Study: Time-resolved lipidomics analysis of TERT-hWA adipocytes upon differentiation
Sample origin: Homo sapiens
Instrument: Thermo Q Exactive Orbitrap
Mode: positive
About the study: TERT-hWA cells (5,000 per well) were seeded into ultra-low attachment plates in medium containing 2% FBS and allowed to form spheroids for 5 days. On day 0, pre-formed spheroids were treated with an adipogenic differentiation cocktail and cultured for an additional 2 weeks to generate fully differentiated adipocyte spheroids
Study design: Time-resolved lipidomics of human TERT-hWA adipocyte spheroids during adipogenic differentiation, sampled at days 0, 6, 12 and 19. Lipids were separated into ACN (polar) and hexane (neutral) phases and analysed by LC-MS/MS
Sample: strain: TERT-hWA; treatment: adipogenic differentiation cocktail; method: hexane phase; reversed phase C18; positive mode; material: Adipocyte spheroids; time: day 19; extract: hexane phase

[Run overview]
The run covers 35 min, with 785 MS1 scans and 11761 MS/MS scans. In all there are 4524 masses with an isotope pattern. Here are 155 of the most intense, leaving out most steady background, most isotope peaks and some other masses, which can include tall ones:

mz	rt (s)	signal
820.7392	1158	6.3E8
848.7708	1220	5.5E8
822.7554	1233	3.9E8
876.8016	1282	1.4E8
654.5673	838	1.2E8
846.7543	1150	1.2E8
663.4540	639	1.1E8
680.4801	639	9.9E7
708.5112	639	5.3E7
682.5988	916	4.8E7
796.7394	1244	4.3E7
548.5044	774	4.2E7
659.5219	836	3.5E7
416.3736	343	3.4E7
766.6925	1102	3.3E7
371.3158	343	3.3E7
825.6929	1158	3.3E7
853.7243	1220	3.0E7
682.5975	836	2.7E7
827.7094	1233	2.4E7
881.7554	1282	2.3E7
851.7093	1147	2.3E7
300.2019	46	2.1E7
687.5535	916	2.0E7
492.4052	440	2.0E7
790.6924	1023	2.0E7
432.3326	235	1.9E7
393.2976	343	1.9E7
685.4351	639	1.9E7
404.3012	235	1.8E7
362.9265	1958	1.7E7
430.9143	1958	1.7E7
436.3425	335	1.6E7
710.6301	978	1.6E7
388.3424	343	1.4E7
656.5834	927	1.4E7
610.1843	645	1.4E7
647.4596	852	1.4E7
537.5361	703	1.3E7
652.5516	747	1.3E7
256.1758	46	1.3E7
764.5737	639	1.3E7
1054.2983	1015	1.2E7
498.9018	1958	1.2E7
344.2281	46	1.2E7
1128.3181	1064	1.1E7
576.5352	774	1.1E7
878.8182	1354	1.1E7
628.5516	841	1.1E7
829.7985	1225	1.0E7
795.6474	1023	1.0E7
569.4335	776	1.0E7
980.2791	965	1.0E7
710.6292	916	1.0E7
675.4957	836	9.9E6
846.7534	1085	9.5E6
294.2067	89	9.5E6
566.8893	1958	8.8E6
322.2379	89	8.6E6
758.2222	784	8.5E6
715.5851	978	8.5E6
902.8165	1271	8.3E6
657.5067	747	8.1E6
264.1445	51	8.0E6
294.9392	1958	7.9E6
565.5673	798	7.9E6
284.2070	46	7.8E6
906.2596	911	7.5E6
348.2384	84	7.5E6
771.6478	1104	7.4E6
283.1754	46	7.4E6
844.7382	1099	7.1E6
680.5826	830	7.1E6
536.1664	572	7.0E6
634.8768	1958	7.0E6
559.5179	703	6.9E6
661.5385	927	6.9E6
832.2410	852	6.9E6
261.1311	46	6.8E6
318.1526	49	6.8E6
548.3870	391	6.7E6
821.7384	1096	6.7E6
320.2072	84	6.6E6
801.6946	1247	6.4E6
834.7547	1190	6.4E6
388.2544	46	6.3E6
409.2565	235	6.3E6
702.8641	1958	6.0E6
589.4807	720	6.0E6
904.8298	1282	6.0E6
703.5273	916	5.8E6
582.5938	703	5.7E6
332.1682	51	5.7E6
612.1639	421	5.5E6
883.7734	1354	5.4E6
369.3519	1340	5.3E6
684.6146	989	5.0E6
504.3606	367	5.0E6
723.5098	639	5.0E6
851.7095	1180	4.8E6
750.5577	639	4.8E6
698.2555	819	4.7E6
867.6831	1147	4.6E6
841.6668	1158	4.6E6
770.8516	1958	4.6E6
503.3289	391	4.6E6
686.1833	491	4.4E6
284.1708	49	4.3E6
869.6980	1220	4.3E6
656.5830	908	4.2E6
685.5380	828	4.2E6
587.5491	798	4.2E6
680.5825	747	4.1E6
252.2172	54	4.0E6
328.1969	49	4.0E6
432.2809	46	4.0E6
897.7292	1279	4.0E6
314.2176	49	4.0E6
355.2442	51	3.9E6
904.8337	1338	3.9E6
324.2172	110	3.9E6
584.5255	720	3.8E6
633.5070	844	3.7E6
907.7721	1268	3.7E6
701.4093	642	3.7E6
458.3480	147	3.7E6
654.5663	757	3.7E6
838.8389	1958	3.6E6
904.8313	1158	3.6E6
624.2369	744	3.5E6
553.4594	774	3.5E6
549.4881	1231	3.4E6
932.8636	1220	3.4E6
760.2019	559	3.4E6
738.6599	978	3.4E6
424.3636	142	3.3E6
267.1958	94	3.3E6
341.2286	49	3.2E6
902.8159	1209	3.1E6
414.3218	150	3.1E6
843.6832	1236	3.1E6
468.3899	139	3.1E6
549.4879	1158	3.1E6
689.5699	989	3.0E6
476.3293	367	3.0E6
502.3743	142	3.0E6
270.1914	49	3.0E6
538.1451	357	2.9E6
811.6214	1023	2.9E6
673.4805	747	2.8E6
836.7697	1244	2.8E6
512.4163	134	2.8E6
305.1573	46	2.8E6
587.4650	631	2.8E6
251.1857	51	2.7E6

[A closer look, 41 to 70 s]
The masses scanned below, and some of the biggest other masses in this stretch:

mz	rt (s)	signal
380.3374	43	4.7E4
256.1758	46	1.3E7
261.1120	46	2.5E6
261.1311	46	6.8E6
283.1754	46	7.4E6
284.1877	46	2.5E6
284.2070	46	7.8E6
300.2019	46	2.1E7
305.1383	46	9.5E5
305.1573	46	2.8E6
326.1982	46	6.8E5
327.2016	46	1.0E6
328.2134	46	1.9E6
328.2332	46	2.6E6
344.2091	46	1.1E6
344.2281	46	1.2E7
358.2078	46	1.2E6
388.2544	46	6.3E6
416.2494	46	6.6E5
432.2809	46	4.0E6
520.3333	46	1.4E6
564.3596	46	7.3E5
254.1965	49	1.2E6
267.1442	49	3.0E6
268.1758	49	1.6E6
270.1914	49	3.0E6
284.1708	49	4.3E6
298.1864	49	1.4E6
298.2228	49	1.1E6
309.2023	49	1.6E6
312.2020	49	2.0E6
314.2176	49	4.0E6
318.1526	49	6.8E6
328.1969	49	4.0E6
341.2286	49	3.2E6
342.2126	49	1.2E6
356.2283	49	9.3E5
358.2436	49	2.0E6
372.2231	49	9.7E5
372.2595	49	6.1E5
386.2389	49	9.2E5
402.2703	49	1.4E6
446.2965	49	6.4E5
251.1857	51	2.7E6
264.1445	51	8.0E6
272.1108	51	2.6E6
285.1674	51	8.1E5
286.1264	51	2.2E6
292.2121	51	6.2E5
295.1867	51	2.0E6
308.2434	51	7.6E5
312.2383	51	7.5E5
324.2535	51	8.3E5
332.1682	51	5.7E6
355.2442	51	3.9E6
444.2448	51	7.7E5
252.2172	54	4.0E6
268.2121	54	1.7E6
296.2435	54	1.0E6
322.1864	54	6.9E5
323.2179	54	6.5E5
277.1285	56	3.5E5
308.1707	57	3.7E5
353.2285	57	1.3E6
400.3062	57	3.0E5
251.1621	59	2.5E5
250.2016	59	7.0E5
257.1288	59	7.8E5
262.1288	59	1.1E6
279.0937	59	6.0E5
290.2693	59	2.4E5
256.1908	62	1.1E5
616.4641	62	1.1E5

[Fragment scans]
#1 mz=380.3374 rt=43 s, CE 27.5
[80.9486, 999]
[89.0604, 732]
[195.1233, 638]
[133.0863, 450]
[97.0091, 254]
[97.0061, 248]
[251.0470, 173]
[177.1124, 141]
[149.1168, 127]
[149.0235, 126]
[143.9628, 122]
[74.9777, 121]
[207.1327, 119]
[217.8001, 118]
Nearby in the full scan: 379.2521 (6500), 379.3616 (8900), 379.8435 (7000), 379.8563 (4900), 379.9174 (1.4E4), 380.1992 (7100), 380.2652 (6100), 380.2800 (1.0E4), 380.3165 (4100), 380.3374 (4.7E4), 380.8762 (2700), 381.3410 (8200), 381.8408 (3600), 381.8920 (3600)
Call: The ion is C20H46NO5+. The spectrum may be mixed.

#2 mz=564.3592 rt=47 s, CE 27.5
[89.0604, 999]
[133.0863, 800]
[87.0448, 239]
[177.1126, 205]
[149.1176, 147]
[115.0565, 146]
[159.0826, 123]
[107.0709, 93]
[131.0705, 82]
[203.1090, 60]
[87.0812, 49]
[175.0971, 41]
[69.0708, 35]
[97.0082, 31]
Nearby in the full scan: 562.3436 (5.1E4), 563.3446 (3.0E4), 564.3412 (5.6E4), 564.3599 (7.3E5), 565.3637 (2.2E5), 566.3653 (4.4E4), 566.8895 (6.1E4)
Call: Tentative: dodecaethylene glycol (C24H50O13, [M+NH4]+), OCCOCCOCCOCCOCCOCCOCCOCCOCCOCCOCCOCCO, or a close isomer. Class: Organooxygen compounds.
Peaks: 177.1126: C8H17O4+ | 175.0971: C8H15O4+ | 133.0863: C6H13O3+ | 131.0705: C6H11O3+ | 89.0604: C4H9O2+ | 87.0448: C4H7O2+

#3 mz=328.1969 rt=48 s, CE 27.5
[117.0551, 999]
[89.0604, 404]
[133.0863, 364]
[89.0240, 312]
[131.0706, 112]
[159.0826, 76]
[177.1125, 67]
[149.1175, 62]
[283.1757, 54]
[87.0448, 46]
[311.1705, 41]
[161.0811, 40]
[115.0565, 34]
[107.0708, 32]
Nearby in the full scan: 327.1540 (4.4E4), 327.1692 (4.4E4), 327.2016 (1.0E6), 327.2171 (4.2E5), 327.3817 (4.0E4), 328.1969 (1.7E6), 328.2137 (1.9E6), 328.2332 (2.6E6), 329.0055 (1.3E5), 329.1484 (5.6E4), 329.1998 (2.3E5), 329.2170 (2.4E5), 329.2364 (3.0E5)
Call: C13H30NO8+; most likely C13H26O8 as [M+NH4]+. No structure assigned. Likely class: Carboxylic acids and derivatives.
Ranked candidates for C13H26O8 [M+NH4]+: 0.33 O=COCCOCCOCCOCCOCCOCCO | 0.06 CCOC(=O)OCCOCCOCCOCCOCCO (in silico) | 0.04 COC(=O)COCCOCCOCCOCCOCCO | 0.57 none of these
Peaks: 311.1705: C13H27O8+ (NH3 lost) | 283.1757: C12H27O7+ (CH3NO lost) | 177.1125: C8H17O4+ | 161.0811: C7H13O4+ | 149.1175: C7H17O3+ | 133.0863: C6H13O3+ | 131.0706: C6H11O3+ | 117.0551: C5H9O3+ | 89.0604: C4H9O2+ | 89.0240: C3H5O3+ | 87.0448: C4H7O2+

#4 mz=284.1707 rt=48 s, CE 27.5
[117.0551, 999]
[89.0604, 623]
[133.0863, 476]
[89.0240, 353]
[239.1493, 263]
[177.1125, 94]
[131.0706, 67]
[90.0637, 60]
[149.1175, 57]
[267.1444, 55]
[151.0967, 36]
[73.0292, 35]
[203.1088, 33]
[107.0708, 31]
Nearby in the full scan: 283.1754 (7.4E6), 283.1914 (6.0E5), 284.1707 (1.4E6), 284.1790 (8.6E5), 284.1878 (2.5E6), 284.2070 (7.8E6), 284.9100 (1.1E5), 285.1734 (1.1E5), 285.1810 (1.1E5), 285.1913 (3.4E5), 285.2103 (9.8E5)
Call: C11H26NO7+; most likely C11H22O7 as [M+NH4]+. No structure assigned.
Ranked candidates for C11H22O7 [M+NH4]+: 0.13 O=COCCOCCOCCOCCOCCO (in silico) | 0.06 COC(=O)COCCOCCOCCOCCO | 0.81 none of these
Peaks: 267.1444: C11H23O7+ (NH3 lost) | 239.1493: C10H23O6+ (CH3NO lost) | 177.1125: C8H17O4+ | 149.1175: C7H17O3+ | 133.0863: C6H13O3+ | 131.0706: C6H11O3+ | 117.0551: C5H9O3+ | 89.0604: C4H9O2+ | 89.0240: C3H5O3+

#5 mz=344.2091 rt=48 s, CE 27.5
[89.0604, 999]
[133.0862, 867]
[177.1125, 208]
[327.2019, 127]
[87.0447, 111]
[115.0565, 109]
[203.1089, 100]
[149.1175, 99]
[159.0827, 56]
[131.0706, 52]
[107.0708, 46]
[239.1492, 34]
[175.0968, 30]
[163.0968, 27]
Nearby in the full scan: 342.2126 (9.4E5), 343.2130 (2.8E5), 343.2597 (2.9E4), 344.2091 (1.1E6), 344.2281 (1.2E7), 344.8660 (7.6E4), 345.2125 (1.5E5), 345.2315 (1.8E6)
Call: C14H32NO8+; most likely C14H28O8 as [M+NH4]+. No structure assigned. What was isolated is the M+2 isotope of that ion. The spectrum may be mixed.

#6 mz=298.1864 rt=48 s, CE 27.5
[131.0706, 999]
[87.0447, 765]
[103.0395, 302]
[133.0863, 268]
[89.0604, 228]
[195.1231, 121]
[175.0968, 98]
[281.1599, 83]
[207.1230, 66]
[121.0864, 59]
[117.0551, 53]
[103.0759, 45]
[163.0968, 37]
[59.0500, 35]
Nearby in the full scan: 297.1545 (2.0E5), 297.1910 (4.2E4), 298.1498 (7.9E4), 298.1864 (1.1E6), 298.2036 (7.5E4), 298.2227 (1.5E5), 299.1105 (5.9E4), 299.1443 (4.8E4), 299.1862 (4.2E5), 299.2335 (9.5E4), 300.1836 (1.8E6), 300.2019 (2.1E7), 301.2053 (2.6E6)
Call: C12H28NO7+; most likely C12H24O7 as [M+NH4]+. No structure assigned.
Ranked candidates for C12H24O7 [M+NH4]+: 0.30 CCOC(=O)COCCOCCOCCOCCO | 0.70 none of these
Peaks: 281.1599: C12H25O7+ (NH3 lost) | 207.1230: C9H19O5+ (C3H9NO2 lost) | 195.1231: C8H19O5+ | 133.0863: C6H13O3+ | 131.0706: C6H11O3+ | 121.0864: C5H13O3+ | 117.0551: C5H9O3+ | 103.0759: C5H11O2+ | 103.0395: C4H7O3+ | 89.0604: C4H9O2+ | 87.0447: C4H7O2+

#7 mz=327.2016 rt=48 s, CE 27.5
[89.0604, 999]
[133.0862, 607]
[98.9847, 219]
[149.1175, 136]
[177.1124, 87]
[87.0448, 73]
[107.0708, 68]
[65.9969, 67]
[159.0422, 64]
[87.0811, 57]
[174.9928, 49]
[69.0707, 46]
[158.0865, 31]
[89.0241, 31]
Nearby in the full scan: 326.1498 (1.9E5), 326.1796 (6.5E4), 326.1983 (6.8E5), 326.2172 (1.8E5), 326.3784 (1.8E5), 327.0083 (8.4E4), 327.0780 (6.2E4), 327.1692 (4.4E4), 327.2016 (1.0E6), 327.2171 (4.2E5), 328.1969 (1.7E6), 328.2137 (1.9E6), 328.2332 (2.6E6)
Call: Best structure, with high confidence: heptaethylene glycol, OCCOCCOCCOCCOCCOCCOCCO (C14H30O8, [M+H]+). Likely class: Organooxygen compounds.
Ranked candidates for C14H30O8 [M+H]+: 0.92 heptaethylene glycol, OCCOCCOCCOCCOCCOCCOCCO | 0.08 none of these
Peaks: 177.1124: C8H17O4+ | 149.1175: C7H17O3+ | 133.0862: C6H13O3+ | 107.0708: C4H11O3+ | 89.0604: C4H9O2+ | 87.0811: C5H11O+ | 87.0448: C4H7O2+ | 69.0707: C5H9+

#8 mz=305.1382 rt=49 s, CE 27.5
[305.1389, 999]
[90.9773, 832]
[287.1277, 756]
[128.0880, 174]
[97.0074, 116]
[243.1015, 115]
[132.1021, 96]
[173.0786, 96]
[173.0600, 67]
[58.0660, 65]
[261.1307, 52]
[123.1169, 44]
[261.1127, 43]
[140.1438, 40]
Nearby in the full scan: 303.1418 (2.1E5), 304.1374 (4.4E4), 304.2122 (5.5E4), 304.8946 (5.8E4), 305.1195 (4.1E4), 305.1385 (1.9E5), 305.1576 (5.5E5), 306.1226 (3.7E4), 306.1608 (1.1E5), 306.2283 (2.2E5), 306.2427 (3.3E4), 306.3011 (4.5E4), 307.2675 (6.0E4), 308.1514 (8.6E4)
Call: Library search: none. No confident formula. Precursor loses H2O to 287.1277. Low-mass fragments fit 132.1021 C6H14NO2+, 123.1169 C9H15+, 58.0660 C3H8N+. The spectrum may be mixed.

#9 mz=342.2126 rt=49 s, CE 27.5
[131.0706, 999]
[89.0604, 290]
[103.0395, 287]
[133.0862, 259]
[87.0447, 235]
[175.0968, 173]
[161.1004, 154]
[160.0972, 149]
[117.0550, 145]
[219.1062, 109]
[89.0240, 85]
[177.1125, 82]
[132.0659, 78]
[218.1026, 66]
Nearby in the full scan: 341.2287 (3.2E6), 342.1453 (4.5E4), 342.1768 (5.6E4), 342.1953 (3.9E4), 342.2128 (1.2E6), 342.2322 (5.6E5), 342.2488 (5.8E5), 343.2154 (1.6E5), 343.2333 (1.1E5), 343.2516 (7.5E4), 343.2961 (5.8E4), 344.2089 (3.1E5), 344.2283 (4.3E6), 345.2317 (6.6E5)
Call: C14H32NO8+; most likely C14H28O8 as [M+NH4]+. No structure assigned.
Ranked candidates for C14H28O8 [M+NH4]+: 0.15 CCOC(=O)COCCOCCOCCOCCOCCO | 0.07 COC(=O)CCOCCOCCOCCOCCOCCO | 0.78 none of these
Peaks: 177.1125: C8H17O4+ | 175.0968: C8H15O4+ | 160.0972: C7H14NO3+ | 133.0862: C6H13O3+ | 131.0706: C6H11O3+ | 117.0550: C5H9O3+ | 103.0395: C4H7O3+ | 89.0604: C4H9O2+ | 89.0240: C3H5O3+ | 87.0447: C4H7O2+

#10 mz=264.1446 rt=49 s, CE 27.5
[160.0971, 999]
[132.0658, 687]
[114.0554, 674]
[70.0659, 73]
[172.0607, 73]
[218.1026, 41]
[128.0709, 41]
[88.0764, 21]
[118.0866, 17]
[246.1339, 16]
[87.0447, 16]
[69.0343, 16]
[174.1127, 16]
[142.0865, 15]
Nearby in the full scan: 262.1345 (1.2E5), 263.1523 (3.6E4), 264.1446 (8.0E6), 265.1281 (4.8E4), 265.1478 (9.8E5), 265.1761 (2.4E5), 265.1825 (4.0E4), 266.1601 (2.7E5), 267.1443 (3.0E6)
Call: Ion formula probably C11H22NO6+.
Peaks: 218.1026: C9H16NO5+ (C2H6O lost) | 160.0971: C7H14NO3+ | 132.0658: C5H10NO3+ | 128.0709: C6H10NO2+ | 114.0554: C5H8NO2+ | 70.0659: C4H8N+

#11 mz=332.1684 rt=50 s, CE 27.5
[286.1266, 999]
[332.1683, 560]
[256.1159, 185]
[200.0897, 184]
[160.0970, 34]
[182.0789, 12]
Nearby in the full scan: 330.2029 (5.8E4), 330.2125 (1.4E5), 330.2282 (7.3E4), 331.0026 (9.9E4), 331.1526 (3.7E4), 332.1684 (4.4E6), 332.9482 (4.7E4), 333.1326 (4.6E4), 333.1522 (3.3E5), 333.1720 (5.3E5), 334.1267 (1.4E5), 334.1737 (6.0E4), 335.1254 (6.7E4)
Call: The ion is C13H27NNaO7+. This ion alone may not settle the call.
Peaks: 332.1683: precursor | 286.1266: C11H21NNaO6+ (C2H6O lost) | 256.1159: C10H19NNaO5+ (C3H8O2 lost) | 200.0897: C7H15NNaO4+

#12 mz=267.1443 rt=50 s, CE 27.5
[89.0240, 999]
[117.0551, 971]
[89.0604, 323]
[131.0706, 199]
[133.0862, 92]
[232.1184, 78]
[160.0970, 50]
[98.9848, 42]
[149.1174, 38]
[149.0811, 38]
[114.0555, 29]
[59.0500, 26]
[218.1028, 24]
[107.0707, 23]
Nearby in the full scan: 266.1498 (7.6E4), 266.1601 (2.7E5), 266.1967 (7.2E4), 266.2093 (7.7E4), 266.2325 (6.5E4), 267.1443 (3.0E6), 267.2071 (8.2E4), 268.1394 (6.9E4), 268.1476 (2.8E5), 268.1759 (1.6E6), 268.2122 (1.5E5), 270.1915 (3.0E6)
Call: C11H23O7+; most likely C11H22O7 as [M+H]+. No structure assigned. Likely class: Carboxylic acids and derivatives.
Ranked candidates for C11H22O7 [M+H]+: 0.17 CCOC(=O)OCCOCCOCCOCCO (in silico) | 0.03 CC(O)C(=O)OCCOCCOCCOCCO (in silico) | 0.80 none of these
Peaks: 133.0862: C6H13O3+ | 131.0706: C6H11O3+ | 117.0551: C5H9O3+ | 89.0604: C4H9O2+ | 89.0240: C3H5O3+

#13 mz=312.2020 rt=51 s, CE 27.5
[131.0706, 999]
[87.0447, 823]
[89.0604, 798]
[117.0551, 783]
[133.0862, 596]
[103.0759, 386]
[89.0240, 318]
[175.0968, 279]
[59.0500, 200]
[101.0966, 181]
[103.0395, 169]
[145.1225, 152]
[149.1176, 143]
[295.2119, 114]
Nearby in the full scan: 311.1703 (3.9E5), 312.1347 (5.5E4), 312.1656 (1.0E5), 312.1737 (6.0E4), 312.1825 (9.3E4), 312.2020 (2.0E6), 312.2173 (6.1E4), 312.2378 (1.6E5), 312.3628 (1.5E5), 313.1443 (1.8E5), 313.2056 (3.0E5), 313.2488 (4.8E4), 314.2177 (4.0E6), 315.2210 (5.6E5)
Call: C13H30NO7+; most likely C13H26O7 as [M+NH4]+. No structure assigned.
Peaks: 149.1176: C7H17O3+ | 145.1225: C8H17O2+ | 133.0862: C6H13O3+ | 131.0706: C6H11O3+ | 117.0551: C5H9O3+ | 103.0759: C5H11O2+ | 103.0395: C4H7O3+ | 101.0966: C6H13O+ | 89.0604: C4H9O2+ | 89.0240: C3H5O3+ | 87.0447: C4H7O2+ | 59.0500: C3H7O+

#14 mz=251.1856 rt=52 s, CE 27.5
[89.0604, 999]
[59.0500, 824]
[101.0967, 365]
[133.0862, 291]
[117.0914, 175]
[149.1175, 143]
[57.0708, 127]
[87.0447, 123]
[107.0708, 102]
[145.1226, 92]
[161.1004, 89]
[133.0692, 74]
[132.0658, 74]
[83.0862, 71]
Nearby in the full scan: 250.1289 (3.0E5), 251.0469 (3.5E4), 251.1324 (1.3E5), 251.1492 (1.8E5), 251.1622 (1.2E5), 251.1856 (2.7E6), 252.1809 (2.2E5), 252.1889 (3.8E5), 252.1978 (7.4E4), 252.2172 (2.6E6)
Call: C12H27O5+; most likely C12H26O5 as [M+H]+. No structure assigned. Likely class: Organooxygen compounds.
Ranked candidates for C12H26O5 [M+H]+: 0.24 Tetraethyleneglycol monobutyl ether, CCCCOCCOCCOCCOCCO | 0.76 none of these
Peaks: 149.1175: C7H17O3+ | 145.1226: C8H17O2+ | 133.0862: C6H13O3+ | 117.0914: C6H13O2+ | 107.0708: C4H11O3+ | 101.0967: C6H13O+ | 89.0604: C4H9O2+ | 87.0447: C4H7O2+ | 83.0862: C6H11+ | 59.0500: C3H7O+ | 57.0708: C4H9+

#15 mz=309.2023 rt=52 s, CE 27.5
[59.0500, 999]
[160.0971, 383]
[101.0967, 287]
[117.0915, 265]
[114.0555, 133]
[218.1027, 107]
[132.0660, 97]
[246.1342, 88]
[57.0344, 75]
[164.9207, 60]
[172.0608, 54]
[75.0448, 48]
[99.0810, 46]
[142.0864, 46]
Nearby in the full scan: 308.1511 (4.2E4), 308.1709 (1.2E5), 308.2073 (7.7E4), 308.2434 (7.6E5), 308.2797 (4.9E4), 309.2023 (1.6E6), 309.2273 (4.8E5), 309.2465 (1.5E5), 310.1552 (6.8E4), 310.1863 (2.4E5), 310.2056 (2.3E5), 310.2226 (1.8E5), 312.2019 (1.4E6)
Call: The ion is C13H29N2O6+. This ion alone may not settle the call.
Peaks: 246.1342: C11H20NO5+ | 160.0971: C7H14NO3+ | 142.0864: C7H12NO2+ | 132.0660: C5H10NO3+ | 117.0915: C6H13O2+ | 114.0555: C5H8NO2+ | 101.0967: C6H13O+ | 99.0810: C6H11O+ | 75.0448: C3H7O2+ | 59.0500: C3H7O+ | 57.0344: C3H5O+

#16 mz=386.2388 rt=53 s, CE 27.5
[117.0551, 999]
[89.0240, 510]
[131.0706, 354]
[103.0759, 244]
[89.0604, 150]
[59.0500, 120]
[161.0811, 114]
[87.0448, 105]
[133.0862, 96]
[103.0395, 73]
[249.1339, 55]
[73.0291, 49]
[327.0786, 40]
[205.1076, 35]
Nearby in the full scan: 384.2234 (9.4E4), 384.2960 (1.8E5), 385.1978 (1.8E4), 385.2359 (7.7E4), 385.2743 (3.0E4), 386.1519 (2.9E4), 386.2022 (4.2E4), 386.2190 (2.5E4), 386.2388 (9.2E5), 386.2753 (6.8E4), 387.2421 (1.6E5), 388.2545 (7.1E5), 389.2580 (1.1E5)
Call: C16H36NO9+; most likely C16H32O9 as [M+NH4]+. No structure assigned. Likely class: Carboxylic acids and derivatives.
Ranked candidates for C16H32O9 [M+NH4]+: 0.07 CCOC(=O)COCCOCCOCCOCCOCCOCCO | 0.05 COCCOCCOCCOCCOCCOCCOCCC(=O)O | 0.03 CCOC(=O)OCCOCCOCCOCCOCCOCCOC | 0.85 none of these
Peaks: 161.0811: C7H13O4+ | 133.0862: C6H13O3+ | 131.0706: C6H11O3+ | 117.0551: C5H9O3+ | 103.0759: C5H11O2+ | 103.0395: C4H7O3+ | 89.0604: C4H9O2+ | 89.0240: C3H5O3+ | 87.0448: C4H7O2+ | 73.0291: C3H5O2+ | 59.0500: C3H7O+

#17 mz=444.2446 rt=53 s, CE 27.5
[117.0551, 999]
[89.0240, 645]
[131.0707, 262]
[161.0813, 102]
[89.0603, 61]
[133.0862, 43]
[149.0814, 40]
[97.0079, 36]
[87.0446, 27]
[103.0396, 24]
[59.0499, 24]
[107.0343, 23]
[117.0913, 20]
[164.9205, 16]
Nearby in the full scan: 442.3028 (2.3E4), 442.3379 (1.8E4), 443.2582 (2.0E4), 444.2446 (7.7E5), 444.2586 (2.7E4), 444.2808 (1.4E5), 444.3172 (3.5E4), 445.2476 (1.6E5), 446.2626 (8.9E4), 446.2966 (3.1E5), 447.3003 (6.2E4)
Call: C18H38NO11+; most likely C18H34O11 as [M+NH4]+. No structure assigned. Likely class: Carboxylic acids and derivatives.
Peaks: 161.0813: C7H13O4+ | 149.0814: C6H13O4+ | 133.0862: C6H13O3+ | 131.0707: C6H11O3+ | 117.0551: C5H9O3+ | 89.0603: C4H9O2+ | 89.0240: C3H5O3+

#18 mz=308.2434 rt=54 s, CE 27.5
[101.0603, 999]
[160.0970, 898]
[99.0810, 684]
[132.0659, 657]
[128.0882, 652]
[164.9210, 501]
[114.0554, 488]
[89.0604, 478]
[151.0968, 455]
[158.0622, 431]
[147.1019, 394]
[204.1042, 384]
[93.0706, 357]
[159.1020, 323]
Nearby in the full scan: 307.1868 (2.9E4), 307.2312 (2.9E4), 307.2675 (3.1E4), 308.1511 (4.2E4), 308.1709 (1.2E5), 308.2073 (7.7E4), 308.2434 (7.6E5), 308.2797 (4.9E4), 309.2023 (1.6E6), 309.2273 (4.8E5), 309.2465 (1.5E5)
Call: Ion formula probably C15H34NO5+.
Peaks: 160.0970: C7H14NO3+ | 159.1020: C8H15O3+ | 151.0968: C6H15O4+ | 147.1019: C7H15O3+ | 101.0603: C5H9O2+ | 99.0810: C6H11O+ | 93.0706: C7H9+ | 89.0604: C4H9O2+

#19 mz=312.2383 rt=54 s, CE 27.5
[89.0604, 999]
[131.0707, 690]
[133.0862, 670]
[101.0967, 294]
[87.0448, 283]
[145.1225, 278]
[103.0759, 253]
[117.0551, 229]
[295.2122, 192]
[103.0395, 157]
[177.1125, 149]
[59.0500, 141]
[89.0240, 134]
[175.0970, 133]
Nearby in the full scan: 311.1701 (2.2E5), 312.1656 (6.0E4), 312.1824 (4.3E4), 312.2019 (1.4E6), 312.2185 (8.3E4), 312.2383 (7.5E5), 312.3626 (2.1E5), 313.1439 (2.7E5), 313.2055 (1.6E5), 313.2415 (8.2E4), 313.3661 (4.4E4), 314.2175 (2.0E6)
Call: C14H34NO6+; most likely C14H30O6 as [M+NH4]+. No structure assigned.
Ranked candidates for C14H30O6 [M+NH4]+: 0.44 2-[2-[2-[2-(2-butoxyethoxy)ethoxy]ethoxy]ethoxy]ethanol, CCCCOCCOCCOCCOCCOCCO | 0.56 none of these
Peaks: 295.2122: C14H31O6+ (NH3 lost) | 145.1225: C8H17O2+ | 133.0862: C6H13O3+ | 131.0707: C6H11O3+ | 117.0551: C5H9O3+ | 103.0759: C5H11O2+ | 103.0395: C4H7O3+ | 101.0967: C6H13O+ | 89.0604: C4H9O2+ | 89.0240: C3H5O3+ | 87.0448: C4H7O2+ | 59.0500: C3H7O+

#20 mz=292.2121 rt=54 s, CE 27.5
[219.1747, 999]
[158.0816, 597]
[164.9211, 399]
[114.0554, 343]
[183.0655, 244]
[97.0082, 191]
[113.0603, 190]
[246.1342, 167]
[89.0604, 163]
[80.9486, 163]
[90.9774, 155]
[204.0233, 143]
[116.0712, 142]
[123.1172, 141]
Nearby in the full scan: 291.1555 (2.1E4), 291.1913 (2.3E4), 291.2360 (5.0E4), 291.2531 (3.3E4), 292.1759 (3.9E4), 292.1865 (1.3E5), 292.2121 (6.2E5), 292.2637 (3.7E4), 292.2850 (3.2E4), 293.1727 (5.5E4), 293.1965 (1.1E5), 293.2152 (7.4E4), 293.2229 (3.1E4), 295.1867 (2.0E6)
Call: The ion is C14H30NO5+. This ion alone may not settle the call. Some main peaks are unassigned, so the spectrum may be mixed.

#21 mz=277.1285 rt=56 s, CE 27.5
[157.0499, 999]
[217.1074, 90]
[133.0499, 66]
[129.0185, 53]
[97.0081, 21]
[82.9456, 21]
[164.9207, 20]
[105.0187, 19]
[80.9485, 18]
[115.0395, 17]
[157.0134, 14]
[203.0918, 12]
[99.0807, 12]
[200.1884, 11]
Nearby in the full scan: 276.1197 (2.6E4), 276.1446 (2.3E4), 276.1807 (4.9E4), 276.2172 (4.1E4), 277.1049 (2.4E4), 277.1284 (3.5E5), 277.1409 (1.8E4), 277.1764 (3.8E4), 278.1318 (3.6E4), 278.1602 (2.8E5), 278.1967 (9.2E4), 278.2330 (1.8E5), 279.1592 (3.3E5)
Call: Level 2: Triethyl citrate | C12H20O7 | [M+H]+ | CCOC(=O)CC(O)(CC(=O)OCC)C(=O)OCC. Belongs to Organic acids and derivatives > Carboxylic acids and derivatives.
Peaks: 203.0918: C9H15O5+ (C3H6O2 lost) | 157.0499: C7H9O4+ | 133.0499: C5H9O4+ | 129.0185: C5H5O4+ | 115.0395: C5H7O3+ | 105.0187: C3H5O4+

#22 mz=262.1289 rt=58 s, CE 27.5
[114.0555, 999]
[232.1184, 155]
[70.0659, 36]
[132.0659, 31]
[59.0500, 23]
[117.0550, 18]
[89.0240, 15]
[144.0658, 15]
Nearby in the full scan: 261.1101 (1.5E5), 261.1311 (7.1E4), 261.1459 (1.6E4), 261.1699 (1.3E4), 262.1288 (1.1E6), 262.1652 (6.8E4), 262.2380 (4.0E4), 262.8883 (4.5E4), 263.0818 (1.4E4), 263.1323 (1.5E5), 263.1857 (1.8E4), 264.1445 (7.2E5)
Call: The ion is C11H20NO6+.
Peaks: 232.1184: C10H18NO5+ (CH2O lost) | 114.0555: C5H8NO2+

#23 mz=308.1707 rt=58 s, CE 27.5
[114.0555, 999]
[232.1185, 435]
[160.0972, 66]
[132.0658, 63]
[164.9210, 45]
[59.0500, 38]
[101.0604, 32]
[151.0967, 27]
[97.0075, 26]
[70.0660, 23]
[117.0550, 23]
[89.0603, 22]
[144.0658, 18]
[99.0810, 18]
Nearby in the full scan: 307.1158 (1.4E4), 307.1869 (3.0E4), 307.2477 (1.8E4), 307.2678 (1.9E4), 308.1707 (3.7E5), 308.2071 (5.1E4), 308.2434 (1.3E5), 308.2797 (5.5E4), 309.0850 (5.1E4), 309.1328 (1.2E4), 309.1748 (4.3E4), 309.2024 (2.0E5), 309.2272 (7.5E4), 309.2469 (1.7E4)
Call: The ion is C13H26NO7+.
Peaks: 232.1185: C10H18NO5+ (C3H8O2 lost) | 160.0972: C7H14NO3+ | 132.0658: C5H10NO3+ | 114.0555: C5H8NO2+

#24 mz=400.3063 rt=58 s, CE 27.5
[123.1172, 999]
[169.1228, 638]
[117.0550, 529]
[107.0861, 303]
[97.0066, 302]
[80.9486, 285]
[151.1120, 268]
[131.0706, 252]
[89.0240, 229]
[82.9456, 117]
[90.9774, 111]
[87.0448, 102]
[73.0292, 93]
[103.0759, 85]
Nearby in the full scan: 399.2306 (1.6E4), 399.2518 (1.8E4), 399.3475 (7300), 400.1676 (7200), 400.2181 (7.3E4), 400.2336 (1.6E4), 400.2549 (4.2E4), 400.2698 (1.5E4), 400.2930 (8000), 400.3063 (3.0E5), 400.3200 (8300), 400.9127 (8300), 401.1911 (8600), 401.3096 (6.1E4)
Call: Ion formula probably C22H42NO5+.
Peaks: 169.1228: C10H17O2+ | 151.1120: C10H15O+ | 131.0706: C6H11O3+ | 123.1172: C9H15+ | 117.0550: C5H9O3+ | 107.0861: C8H11+ | 103.0759: C5H11O2+ | 89.0240: C3H5O3+ | 87.0448: C4H7O2+ | 73.0292: C3H5O2+

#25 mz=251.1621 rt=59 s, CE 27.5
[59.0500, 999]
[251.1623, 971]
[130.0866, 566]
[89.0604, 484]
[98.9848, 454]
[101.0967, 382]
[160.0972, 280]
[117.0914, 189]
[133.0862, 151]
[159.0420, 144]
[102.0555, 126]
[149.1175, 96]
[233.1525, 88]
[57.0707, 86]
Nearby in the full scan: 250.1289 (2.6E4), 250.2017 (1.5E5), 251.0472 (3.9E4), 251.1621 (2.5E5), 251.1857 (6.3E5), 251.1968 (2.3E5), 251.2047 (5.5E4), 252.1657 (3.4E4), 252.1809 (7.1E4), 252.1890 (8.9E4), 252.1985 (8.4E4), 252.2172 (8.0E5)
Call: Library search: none. No confident formula. Low-mass fragments fit 160.0972 C7H14NO3+, 149.1175 C7H17O3+, 133.0862 C6H13O3+, 130.0866 C6H12NO2+, 117.0914 C6H13O2+, 102.0555 C4H8NO2+, 101.0967 C6H13O+, 89.0604 C4H9O2+, 57.0707 C4H9+. Possible markers: 133.0862 (polyethylene glycol unit), 89.0604 (polyethylene glycol unit). The spectrum may be mixed.

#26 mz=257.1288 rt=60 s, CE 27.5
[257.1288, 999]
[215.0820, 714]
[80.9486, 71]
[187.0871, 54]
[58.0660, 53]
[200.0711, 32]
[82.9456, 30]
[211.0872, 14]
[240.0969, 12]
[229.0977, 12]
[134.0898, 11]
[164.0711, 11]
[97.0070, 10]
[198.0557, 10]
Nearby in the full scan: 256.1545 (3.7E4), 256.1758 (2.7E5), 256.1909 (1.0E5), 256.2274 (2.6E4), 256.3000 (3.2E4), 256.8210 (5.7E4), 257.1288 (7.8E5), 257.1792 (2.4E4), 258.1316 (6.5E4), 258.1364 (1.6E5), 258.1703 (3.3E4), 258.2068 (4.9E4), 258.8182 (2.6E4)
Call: The ion is C15H17N2O2+.
Peaks: 257.1288: precursor | 215.0820: C12H11N2O2+ (C3H6 lost) | 200.0711: C12H10NO2+ (C3H7N lost) | 187.0871: C11H11N2O+ (C4H6O lost) | 58.0660: C3H8N+

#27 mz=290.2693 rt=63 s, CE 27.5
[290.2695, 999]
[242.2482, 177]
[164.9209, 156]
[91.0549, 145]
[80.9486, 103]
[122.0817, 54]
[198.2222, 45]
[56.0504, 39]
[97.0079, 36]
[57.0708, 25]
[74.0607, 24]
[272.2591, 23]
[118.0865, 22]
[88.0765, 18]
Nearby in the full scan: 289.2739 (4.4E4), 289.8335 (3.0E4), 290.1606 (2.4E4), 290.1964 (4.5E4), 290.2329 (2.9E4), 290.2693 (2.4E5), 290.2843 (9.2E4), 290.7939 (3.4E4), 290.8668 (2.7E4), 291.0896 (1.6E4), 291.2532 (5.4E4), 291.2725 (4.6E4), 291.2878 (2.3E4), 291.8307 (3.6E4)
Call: The ion is C16H36NO3+. Likely class: Organonitrogen compounds.
Peaks: 290.2695: precursor | 272.2591: C16H34NO2+ (H2O lost) | 242.2482: C15H32NO+ (CH4O2 lost) | 198.2222: C13H28N+ (C3H8O3 lost) | 122.0817: C4H12NO3+ | 118.0865: C5H12NO2+ | 91.0549: C7H7+ | 88.0765: C4H10NO+ | 74.0607: C3H8NO+ | 57.0708: C4H9+ | 56.0504: C3H6N+

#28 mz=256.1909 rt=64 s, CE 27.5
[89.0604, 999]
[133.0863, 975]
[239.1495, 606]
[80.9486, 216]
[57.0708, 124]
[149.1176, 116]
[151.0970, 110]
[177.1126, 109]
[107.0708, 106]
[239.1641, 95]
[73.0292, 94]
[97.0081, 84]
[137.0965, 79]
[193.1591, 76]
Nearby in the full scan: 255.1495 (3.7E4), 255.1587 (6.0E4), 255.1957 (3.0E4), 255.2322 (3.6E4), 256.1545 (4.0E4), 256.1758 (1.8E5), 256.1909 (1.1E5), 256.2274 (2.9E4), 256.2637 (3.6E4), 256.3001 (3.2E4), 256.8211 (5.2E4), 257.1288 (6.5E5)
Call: The ion is C14H26NO3+.
Peaks: 193.1591: C13H21O+ (CH5NO2 lost) | 149.1176: C7H17O3+ | 137.0965: C9H13O+ | 107.0708: C4H11O3+ | 73.0292: C3H5O2+ | 57.0708: C4H9+

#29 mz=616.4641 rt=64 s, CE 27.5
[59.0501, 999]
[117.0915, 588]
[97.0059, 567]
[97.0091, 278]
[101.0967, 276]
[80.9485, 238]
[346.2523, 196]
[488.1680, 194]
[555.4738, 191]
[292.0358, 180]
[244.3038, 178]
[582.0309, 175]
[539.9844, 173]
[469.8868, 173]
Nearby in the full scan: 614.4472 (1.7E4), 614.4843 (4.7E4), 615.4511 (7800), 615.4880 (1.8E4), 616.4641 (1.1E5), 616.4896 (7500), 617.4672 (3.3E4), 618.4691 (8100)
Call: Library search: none. No confident formula. Low-mass fragments fit 117.0915 C6H13O2+, 101.0967 C6H13O+.

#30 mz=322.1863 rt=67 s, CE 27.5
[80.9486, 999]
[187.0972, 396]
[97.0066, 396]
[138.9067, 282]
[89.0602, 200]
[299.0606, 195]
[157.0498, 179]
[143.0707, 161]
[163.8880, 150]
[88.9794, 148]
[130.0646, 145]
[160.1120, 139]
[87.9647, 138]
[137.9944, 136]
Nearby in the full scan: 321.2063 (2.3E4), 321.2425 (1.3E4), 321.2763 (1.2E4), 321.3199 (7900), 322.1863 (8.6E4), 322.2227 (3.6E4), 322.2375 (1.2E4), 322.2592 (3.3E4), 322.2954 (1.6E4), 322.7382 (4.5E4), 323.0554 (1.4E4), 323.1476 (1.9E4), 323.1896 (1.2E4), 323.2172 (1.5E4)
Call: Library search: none. No confident formula. Low-mass fragments fit 143.0707 C7H11O3+, 89.0602 C4H9O2+. Possible markers: 89.0602 (polyethylene glycol unit). The spectrum may be mixed.

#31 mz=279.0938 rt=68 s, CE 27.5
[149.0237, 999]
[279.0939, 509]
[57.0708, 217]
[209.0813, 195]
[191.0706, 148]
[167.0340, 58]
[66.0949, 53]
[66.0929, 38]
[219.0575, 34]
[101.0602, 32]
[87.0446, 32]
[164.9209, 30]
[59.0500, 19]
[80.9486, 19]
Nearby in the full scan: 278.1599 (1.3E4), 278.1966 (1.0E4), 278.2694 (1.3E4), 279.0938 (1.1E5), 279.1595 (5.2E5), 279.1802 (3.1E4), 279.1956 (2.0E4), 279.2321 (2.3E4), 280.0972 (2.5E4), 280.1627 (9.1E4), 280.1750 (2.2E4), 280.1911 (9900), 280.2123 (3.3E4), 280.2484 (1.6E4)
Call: The ion is C18H16OP+. A better scan would help confirm this. Some main peaks are unassigned, so the spectrum may be mixed. The spectrum may be mixed.

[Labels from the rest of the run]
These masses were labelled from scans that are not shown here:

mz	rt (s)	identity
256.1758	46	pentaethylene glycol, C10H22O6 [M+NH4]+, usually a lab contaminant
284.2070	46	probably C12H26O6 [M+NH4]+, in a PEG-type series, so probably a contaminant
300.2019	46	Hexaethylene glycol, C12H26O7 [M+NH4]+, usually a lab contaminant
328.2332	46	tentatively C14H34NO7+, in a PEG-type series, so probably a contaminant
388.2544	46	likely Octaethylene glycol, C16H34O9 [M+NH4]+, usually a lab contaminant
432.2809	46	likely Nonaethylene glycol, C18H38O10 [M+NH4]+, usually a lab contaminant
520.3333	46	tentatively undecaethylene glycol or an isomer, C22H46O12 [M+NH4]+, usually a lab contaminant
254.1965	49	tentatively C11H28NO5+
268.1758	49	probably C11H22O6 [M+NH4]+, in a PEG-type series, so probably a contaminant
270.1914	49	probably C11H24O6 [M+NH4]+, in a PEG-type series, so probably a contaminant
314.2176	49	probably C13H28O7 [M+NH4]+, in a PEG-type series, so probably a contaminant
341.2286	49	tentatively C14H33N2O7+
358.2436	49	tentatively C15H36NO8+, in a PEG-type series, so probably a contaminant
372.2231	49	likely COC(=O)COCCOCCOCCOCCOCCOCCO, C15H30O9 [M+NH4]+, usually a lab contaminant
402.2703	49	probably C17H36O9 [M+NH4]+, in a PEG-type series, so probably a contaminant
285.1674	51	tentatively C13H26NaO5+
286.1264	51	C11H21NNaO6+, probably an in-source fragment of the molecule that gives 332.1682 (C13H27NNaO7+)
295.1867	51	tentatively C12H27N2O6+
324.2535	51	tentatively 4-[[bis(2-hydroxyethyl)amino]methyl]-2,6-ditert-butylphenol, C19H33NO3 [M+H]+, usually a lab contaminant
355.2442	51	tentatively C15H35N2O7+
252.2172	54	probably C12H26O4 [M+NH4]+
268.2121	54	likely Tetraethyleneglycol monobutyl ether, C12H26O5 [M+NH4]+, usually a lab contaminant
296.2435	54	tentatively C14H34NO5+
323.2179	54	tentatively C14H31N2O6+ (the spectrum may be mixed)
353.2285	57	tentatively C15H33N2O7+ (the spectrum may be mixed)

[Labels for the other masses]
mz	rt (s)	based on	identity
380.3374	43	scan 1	probably C20H46NO5+ (the spectrum may be mixed)
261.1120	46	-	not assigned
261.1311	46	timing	probably [M+Na]+ of the molecule that gives 256.1758 (pentaethylene glycol), usually a lab contaminant
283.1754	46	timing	probably [M+H]+ of the molecule that gives 300.2019 (Hexaethylene glycol), usually a lab contaminant
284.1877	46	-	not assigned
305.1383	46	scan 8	not assigned
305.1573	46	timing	probably [M+Na]+ of the molecule that gives 300.2019 (Hexaethylene glycol), usually a lab contaminant
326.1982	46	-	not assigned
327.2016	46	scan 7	heptaethylene glycol, C14H30O8 [M+H]+, usually a lab contaminant
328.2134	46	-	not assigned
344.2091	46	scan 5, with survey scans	probably an isotope peak of 342.2126
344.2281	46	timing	probably [M+NH4]+ of the molecule that gives 327.2016 (heptaethylene glycol), usually a lab contaminant
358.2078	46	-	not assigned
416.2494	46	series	likely a PEG-type polymer or detergent, in a series with steps of C2H4O
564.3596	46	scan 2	tentatively dodecaethylene glycol or an isomer, C24H50O13 [M+NH4]+, usually a lab contaminant
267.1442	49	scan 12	probably C11H22O7 [M+H]+
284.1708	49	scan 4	probably C11H22O7 [M+NH4]+, in a PEG-type series, so probably a contaminant
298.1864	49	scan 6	probably C12H24O7 [M+NH4]+, in a PEG-type series, so probably a contaminant
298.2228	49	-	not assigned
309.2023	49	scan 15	probably C13H29N2O6+
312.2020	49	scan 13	probably C13H26O7 [M+NH4]+, in a PEG-type series, so probably a contaminant
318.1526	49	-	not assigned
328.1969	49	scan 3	probably C13H26O8 [M+NH4]+, in a PEG-type series, so probably a contaminant
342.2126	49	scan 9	probably C14H28O8 [M+NH4]+, in a PEG-type series, so probably a contaminant
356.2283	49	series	likely a PEG-type polymer or detergent, in a series with steps of C2H4O
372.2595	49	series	likely a PEG-type polymer or detergent, in a series with steps of C2H4O
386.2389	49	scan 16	probably C16H32O9 [M+NH4]+, in a PEG-type series, so probably a contaminant
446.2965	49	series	likely a PEG-type polymer or detergent, in a series with steps of C2H4O
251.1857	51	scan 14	probably C12H26O5 [M+H]+
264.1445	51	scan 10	tentatively C11H22NO6+
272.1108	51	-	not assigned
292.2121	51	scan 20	probably C14H30NO5+ (the spectrum may be mixed)
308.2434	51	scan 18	tentatively C15H34NO5+
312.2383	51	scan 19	probably C14H30O6 [M+NH4]+
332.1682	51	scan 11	probably C13H27NNaO7+
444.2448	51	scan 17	probably C18H34O11 [M+NH4]+
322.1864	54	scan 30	not assigned
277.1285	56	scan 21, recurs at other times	putatively Triethyl citrate, C12H20O7 [M+H]+, usually a lab contaminant (perhaps background, or a peak's tail)
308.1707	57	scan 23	C13H26NO7+
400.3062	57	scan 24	tentatively C22H42NO5+
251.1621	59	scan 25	not assigned
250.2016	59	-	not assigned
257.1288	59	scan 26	C15H17N2O2+
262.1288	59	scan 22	C11H20NO6+
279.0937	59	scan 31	probably C18H16OP+ (the spectrum may be mixed)
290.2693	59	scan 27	C16H36NO3+
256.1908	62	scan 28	C14H26NO3+
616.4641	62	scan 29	not assigned

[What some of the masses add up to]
- At 46 s, 2 masses probably come from one molecule, heptaethylene glycol (C14H30O8), usually a lab contaminant: 327.2016 [M+H]+ and 344.2281 [M+NH4]+.
- At 46 s, 3 masses probably come from one molecule, Hexaethylene glycol (C12H26O7), usually a lab contaminant: 300.2019 [M+NH4]+, 283.1754 [M+H]+ and 305.1573 [M+Na]+.
- At 46 s, 2 masses probably come from one molecule, pentaethylene glycol (C10H22O6), usually a lab contaminant: 256.1758 [M+NH4]+ and 261.1311 [M+Na]+.